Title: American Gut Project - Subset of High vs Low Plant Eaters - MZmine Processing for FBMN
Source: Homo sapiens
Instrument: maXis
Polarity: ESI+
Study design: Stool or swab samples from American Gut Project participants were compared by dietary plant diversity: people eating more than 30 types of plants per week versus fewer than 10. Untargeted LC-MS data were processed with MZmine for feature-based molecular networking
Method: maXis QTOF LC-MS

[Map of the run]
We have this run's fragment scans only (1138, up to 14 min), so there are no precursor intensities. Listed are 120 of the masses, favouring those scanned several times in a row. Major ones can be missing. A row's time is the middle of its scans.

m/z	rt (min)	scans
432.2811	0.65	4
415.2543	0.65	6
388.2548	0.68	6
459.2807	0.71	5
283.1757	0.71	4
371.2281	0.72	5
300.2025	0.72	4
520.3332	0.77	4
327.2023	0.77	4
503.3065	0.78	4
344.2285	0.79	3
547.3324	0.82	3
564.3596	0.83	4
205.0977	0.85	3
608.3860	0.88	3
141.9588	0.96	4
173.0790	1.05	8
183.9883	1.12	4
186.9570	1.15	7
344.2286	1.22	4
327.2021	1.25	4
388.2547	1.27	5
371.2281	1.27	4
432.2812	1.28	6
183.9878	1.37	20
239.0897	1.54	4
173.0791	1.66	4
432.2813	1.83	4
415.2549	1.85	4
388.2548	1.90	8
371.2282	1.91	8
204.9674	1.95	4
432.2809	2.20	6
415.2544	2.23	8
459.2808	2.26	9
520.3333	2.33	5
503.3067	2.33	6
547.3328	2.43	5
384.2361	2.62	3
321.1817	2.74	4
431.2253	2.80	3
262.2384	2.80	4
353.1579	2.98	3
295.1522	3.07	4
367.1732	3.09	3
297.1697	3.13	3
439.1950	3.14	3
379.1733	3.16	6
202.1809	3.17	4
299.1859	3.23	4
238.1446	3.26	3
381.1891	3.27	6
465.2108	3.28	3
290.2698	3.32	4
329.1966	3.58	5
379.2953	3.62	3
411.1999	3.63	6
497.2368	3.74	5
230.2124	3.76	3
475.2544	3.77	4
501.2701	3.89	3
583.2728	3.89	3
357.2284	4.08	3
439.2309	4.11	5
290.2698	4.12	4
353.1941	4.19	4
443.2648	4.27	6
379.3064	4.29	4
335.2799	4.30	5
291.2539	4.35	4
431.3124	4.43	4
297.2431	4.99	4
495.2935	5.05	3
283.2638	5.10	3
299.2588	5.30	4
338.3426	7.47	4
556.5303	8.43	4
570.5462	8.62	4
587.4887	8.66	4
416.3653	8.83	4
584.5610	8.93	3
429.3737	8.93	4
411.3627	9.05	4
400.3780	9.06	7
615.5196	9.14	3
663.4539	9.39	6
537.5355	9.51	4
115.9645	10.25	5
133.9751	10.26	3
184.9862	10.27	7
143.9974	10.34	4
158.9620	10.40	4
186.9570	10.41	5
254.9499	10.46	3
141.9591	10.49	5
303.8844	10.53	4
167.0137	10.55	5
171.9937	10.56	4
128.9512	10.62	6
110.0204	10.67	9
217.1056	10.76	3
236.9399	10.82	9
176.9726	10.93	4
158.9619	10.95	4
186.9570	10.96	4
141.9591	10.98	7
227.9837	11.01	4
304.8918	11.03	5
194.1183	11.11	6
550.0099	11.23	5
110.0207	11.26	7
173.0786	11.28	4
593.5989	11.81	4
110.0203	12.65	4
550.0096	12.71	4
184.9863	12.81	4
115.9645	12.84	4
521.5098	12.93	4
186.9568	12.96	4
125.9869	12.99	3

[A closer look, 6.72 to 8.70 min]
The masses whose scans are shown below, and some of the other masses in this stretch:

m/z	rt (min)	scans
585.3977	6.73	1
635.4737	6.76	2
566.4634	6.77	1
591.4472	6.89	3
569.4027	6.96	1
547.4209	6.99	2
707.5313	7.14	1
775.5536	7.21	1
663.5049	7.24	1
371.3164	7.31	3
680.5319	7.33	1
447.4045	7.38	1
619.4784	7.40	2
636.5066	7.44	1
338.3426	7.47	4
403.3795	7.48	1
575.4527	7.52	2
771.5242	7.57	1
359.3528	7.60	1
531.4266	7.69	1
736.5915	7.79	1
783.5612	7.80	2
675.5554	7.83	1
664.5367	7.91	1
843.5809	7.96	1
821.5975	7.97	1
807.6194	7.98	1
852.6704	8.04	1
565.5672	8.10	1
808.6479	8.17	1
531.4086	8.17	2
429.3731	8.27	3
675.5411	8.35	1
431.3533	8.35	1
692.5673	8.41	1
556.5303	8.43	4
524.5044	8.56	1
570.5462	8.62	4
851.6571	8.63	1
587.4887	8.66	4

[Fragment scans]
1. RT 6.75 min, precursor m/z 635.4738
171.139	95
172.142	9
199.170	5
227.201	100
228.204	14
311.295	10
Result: [M+H]+ of C34H66O10; a weak lead is CCCCCCCCCCCC(=O)OCCOCCOCCOCCOCCOCCOCCOC(=O)CCCCCCC or something close to it.
Annotated peaks: 311.295 C20H39O2+; 227.201 C14H27O2+; 199.170 C12H23O2+; 171.139 C10H19O2+

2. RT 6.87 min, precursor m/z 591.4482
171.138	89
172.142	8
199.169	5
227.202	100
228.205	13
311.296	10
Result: [M+H]+ of C32H62O9; probably CCCCCCCCCCCC(=O)OCCOCCOCCOCCOCCOCCOC(=O)CCCCCCC or a near isomer.
Annotated peaks: 311.296 C20H39O2+; 227.202 C14H27O2+; 199.169 C12H23O2+; 171.138 C10H19O2+

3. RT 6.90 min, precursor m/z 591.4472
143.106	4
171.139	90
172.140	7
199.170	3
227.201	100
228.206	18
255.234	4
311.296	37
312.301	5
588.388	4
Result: [M+H]+ of C32H62O9; probably CCCCCCCCCCCC(=O)OCCOCCOCCOCCOCCOCCOC(=O)CCCCCCC or a near isomer.
Annotated peaks: 311.296 C20H39O2+; 255.234 C16H31O2+; 227.201 C14H27O2+; 171.139 C10H19O2+

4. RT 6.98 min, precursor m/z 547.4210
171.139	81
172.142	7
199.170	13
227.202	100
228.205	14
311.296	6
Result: [M+H]+ of C30H58O8; a weak lead is CCCCCCCCCCCC(=O)OCCOCCOCCOCCOCCOC(=O)CCCCCCC or something close to it. Class: Glycerolipids.
Annotated peaks: 311.296 C20H39O2+; 227.202 C14H27O2+; 199.170 C12H23O2+; 171.139 C10H19O2+

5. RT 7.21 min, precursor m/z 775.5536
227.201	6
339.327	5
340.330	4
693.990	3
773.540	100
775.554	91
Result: Ion C40H80NaO12+, likely [M+Na]+ of C40H80O12; structure open.

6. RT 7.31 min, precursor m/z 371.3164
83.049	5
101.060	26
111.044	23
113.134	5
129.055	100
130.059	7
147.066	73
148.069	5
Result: Neutral formula C22H42O4 ([M+H]+); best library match Di(2-ethylhexyl) adipate, SMILES CCCCC(CC)COC(=O)CCCCC(=O)OCC(CC)CCCC.
Annotated peaks: 147.066 C6H11O4+; 129.055 C6H9O3+; 111.044 C6H7O2+; 101.060 C5H9O2+

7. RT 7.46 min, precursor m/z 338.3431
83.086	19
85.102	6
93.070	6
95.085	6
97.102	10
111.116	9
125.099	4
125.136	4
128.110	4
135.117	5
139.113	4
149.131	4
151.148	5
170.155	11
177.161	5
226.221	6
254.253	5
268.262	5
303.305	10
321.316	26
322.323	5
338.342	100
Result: Tentatively the lipid FA 22:1 amide (C22H43NO, [M+H]+).
Annotated peaks: 338.342 C22H44NO+ precursor; 321.316 C22H41O+ loss of NH3; 303.305 C22H39+ loss of H2O + NH3; 170.155 C10H20NO+; 151.148 C11H19+; 139.113 C9H15O+; 135.117 C10H15+; 111.116 C8H15+; 97.102 C7H13+; 95.085 C7H11+; 93.070 C7H9+; 85.102 C6H13+; 83.086 C6H11+

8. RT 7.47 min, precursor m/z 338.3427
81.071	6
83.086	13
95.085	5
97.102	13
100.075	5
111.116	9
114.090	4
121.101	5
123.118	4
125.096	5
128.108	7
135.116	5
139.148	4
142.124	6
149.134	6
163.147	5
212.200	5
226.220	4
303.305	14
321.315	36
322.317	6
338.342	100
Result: Tentatively the lipid FA 22:1 amide (C22H43NO, [M+H]+).
Annotated peaks: 338.342 C22H44NO+ precursor; 321.315 C22H41O+ loss of NH3; 303.305 C22H39+ loss of H2O + NH3; 139.148 C10H19+; 128.108 C7H14NO+; 125.096 C8H13O+; 123.118 C9H15+; 121.101 C9H13+; 97.102 C7H13+; 95.085 C7H11+; 83.086 C6H11+; 81.071 C6H9+

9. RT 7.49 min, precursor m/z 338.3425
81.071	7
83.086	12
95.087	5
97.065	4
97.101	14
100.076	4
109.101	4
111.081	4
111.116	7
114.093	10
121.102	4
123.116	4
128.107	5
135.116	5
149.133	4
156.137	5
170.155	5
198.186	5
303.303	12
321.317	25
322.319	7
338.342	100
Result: Tentatively the lipid FA 22:1 amide (C22H43NO, [M+H]+).
Annotated peaks: 338.342 C22H44NO+ precursor; 321.317 C22H41O+ loss of NH3; 198.186 C12H24NO+; 170.155 C10H20NO+; 149.133 C11H17+; 128.107 C7H14NO+; 123.116 C9H15+; 121.102 C9H13+; 114.093 C6H12NO+; 111.116 C8H15+; 111.081 C7H11O+; 109.101 C8H13+; 100.076 C5H10NO+; 97.101 C7H13+; 97.065 C6H9O+; 95.087 C7H11+; 83.086 C6H11+; 81.071 C6H9+

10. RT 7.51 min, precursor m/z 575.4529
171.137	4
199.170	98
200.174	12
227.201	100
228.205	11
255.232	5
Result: [M+H]+ of C32H62O8; probably CCCCCCCCCCCC(=O)OCCOCCOCCOCCOCCOC(=O)CCCCCCCCC or a near isomer. Class: Glycerolipids.
Annotated peaks: 255.232 C16H31O2+; 227.201 C14H27O2+; 199.170 C12H23O2+

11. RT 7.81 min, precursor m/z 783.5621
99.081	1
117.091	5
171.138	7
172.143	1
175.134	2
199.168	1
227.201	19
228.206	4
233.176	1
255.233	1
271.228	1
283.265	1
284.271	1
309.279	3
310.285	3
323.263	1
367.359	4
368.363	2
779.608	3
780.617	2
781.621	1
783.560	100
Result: Small ions: 117.091 C6H13O2+, 99.081 C6H11O+.

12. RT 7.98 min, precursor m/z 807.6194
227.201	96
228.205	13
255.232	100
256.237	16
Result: Tentative composition C44H87O12+. This ion alone may not settle the call.
Annotated peaks: 255.232 C16H31O2+; 227.201 C14H27O2+

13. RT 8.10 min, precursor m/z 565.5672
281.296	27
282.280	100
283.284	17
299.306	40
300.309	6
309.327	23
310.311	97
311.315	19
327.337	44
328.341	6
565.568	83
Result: [M+H]+ of C36H72N2O2; probably N-[2-(hexadecanoylamino)ethyl]octadecanamide, CCCCCCCCCCCCCCCCCC(=O)NCCNC(=O)CCCCCCCCCCCCCCC or a near isomer. Class: Fatty Acyls.
Annotated peaks: 565.568 C36H73N2O2+ precursor; 327.337 C20H43N2O+; 310.311 C20H40NO+; 309.327 C20H41N2+; 299.306 C18H39N2O+; 282.280 C18H36NO+; 281.296 C18H37N2+

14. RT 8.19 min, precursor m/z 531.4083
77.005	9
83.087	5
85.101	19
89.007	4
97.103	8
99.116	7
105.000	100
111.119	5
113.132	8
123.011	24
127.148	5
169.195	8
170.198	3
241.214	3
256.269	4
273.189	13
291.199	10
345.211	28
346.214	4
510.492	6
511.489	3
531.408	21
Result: Level 3: C30H58O5S | [M+H]+ | CCCCCCCCCCCCOC(=O)CCSCCC(=O)OCCCCCCC(O)CCCCC or isomer Chain isomers are possible.
Annotated peaks: 531.408 C30H59O5S+ precursor; 345.211 C18H33O4S+; 291.199 C15H31O3S+; 273.189 C15H29O2S+; 169.195 C12H25+; 127.148 C9H19+; 123.011 C3H7O3S+; 105.000 C3H5O2S+; 99.116 C7H15+; 89.007 C3H5OS+; 85.101 C6H13+; 77.005 C2H5OS+

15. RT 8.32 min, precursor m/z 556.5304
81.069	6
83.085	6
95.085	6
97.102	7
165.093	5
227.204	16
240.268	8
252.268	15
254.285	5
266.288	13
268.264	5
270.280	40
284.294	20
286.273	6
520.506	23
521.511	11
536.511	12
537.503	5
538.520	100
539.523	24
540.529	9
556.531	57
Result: Ion C34H70NO4+, likely [M+H]+ of C34H69NO4; structure open. Class: Sphingolipids.
Annotated peaks: 556.531 C34H70NO4+ precursor; 538.520 C34H68NO3+ loss of H2O; 284.294 C18H38NO+; 270.280 C17H36NO+; 268.264 C17H34NO+; 254.285 C17H36N+; 252.268 C17H34N+; 240.268 C16H34N+; 97.102 C7H13+; 95.085 C7H11+; 83.085 C6H11+; 81.069 C6H9+

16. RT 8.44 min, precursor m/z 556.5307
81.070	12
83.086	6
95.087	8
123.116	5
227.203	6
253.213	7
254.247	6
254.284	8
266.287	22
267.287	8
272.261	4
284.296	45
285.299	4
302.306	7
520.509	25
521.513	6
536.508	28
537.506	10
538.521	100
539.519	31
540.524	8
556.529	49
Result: Probably Cer 34:0;O3, C34H69NO4, as [M+H]+.
Annotated peaks: 556.529 C34H70NO4+ precursor; 538.521 C34H68NO3+ loss of H2O; 520.509 C34H66NO2+ loss of 2 H2O; 302.306 C18H40NO2+; 284.296 C18H38NO+; 272.261 C16H34NO2+; 254.284 C17H36N+; 83.086 C6H11+; 81.070 C6H9+

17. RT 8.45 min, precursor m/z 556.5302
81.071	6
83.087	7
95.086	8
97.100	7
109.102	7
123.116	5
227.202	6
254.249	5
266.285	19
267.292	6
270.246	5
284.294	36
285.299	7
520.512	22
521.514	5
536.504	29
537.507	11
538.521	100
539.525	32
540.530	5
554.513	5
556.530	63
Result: Ion C34H70NO4+, likely [M+H]+ of C34H69NO4; structure open. Class: Sphingolipids.
Annotated peaks: 556.530 C34H70NO4+ precursor; 538.521 C34H68NO3+ loss of H2O; 520.512 C34H66NO2+ loss of 2 H2O; 284.294 C18H38NO+; 266.285 C18H36N+; 254.249 C16H32NO+; 227.202 C14H27O2+; 123.116 C9H15+; 109.102 C8H13+; 95.086 C7H11+; 83.087 C6H11+; 81.071 C6H9+

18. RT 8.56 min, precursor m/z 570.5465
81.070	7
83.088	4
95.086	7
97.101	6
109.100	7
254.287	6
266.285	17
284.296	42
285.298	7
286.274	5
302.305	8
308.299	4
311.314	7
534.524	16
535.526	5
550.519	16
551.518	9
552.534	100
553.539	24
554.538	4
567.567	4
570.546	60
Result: Tentatively the lipid Cer 35:0;O3 (C35H71NO4, [M+H]+).
Annotated peaks: 570.546 C35H72NO4+ precursor; 552.534 C35H70NO3+ loss of H2O; 534.524 C35H68NO2+ loss of 2 H2O; 302.305 C18H40NO2+; 286.274 C17H36NO2+; 284.296 C18H38NO+; 266.285 C18H36N+; 97.101 C7H13+; 95.086 C7H11+; 81.070 C6H9+

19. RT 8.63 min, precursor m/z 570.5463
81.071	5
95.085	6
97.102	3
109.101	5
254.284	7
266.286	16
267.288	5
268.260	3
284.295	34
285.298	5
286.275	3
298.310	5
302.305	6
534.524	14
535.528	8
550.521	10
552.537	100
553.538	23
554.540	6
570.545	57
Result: Tentatively the lipid Cer 35:0;O3 (C35H71NO4, [M+H]+).
Annotated peaks: 570.545 C35H72NO4+ precursor; 552.537 C35H70NO3+ loss of H2O; 534.524 C35H68NO2+ loss of 2 H2O; 302.305 C18H40NO2+; 298.310 C19H40NO+; 284.295 C18H38NO+; 266.286 C18H36N+; 254.284 C17H36N+; 109.101 C8H13+; 95.085 C7H11+; 81.071 C6H9+

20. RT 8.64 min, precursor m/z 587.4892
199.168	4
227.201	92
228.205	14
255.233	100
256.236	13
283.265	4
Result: Tentative composition C34H67O7+.
Annotated peaks: 255.233 C16H31O2+; 227.201 C14H27O2+

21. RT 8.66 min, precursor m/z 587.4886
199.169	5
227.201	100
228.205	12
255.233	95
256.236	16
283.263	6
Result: Tentative composition C34H67O7+.
Annotated peaks: 283.263 C18H35O2+; 255.233 C16H31O2+; 227.201 C14H27O2+; 199.169 C12H23O2+

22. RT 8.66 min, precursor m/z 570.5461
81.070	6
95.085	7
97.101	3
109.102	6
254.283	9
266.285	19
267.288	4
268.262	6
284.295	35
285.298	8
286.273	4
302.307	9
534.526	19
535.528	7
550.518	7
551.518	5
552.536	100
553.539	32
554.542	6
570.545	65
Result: Tentatively the lipid Cer 35:0;O3 (C35H71NO4, [M+H]+).
Annotated peaks: 570.545 C35H72NO4+ precursor; 552.536 C35H70NO3+ loss of H2O; 534.526 C35H68NO2+ loss of 2 H2O; 302.307 C18H40NO2+; 286.273 C17H36NO2+; 284.295 C18H38NO+; 266.285 C18H36N+; 109.102 C8H13+; 81.070 C6H9+

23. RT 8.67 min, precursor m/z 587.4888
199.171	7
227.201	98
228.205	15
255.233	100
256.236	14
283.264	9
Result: Tentative composition C34H67O7+.
Annotated peaks: 283.264 C18H35O2+; 255.233 C16H31O2+; 227.201 C14H27O2+; 199.171 C12H23O2+

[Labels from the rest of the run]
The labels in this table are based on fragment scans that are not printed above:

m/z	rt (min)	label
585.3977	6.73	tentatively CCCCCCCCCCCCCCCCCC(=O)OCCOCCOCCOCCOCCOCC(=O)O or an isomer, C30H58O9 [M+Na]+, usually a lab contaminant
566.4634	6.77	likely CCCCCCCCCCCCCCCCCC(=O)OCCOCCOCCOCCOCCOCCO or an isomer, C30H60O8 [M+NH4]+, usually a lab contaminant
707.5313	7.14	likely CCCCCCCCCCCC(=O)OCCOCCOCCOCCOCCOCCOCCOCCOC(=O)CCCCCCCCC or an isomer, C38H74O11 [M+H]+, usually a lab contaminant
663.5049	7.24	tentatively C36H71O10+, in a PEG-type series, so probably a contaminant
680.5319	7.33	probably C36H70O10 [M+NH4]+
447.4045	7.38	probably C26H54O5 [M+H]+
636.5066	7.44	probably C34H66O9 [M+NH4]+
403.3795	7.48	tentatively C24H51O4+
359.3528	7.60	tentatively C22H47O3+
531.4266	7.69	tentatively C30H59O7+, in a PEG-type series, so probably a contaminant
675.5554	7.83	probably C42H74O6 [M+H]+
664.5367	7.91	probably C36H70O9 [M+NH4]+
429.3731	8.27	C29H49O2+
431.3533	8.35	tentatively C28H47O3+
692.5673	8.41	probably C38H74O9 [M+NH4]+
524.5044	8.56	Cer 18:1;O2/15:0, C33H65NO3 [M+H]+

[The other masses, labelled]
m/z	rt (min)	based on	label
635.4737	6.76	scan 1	tentatively CCCCCCCCCCCC(=O)OCCOCCOCCOCCOCCOCCOCCOC(=O)CCCCCCC or an isomer, C34H66O10 [M+H]+, usually a lab contaminant
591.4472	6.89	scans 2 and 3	likely CCCCCCCCCCCC(=O)OCCOCCOCCOCCOCCOCCOC(=O)CCCCCCC or an isomer, C32H62O9 [M+H]+, usually a lab contaminant
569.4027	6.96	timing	probably [M+Na]+ of the molecule that gives 547.4209 (tentatively CCCCCCCCCCCC(=O)OCCOCCOCCOCCOCCOC(=O)CCCCCCC or an isomer), usually a lab contaminant
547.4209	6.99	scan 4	tentatively CCCCCCCCCCCC(=O)OCCOCCOCCOCCOCCOC(=O)CCCCCCC or an isomer, C30H58O8 [M+H]+, usually a lab contaminant
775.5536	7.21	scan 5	probably C40H80O12 [M+Na]+
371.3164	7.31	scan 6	putatively Di(2-ethylhexyl) adipate, C22H42O4 [M+H]+, usually a lab contaminant
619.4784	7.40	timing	probably [M+H]+ of the molecule that gives 636.5066 (C34H66O9)
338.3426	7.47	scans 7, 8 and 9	tentatively FA 22:1 amide, C22H43NO [M+H]+, usually a lab contaminant
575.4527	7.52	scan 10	likely CCCCCCCCCCCC(=O)OCCOCCOCCOCCOCCOC(=O)CCCCCCCCC or an isomer, C32H62O8 [M+H]+, usually a lab contaminant
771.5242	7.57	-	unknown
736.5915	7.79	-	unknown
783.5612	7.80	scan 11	unknown
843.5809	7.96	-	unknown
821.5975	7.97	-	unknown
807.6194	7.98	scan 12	tentatively C44H87O12+
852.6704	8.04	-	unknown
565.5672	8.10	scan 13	likely N-[2-(hexadecanoylamino)ethyl]octadecanamide or an isomer, C36H72N2O2 [M+H]+, usually a lab contaminant
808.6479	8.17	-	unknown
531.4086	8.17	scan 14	tentatively CCCCCCCCCCCCOC(=O)CCSCCC(=O)OCCCCCCC(O)CCCCC or an isomer, C30H58O5S [M+H]+, usually a lab contaminant
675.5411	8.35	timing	probably [M+H]+ of the molecule that gives 692.5673 (C38H74O9)
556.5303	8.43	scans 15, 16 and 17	likely Cer 34:0;O3, C34H69NO4 [M+H]+
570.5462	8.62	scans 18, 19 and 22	tentatively Cer 35:0;O3, C35H71NO4 [M+H]+
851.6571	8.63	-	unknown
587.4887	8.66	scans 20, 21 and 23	tentatively C34H67O7+

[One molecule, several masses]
- At 6.99 min, 2 masses probably come from one molecule, tentatively CCCCCCCCCCCC(=O)OCCOCCOCCOCCOCCOC(=O)CCCCCCC or an isomer (C30H58O8), usually a lab contaminant: 547.4209 [M+H]+ and 569.4027 [M+Na]+.
- At 7.44 min, 2 masses probably come from one molecule, C34H66O9: 636.5066 [M+NH4]+ and 619.4784 [M+H]+.
- At 8.41 min, 2 masses probably come from one molecule, C38H74O9: 692.5673 [M+NH4]+ and 675.5411 [M+H]+.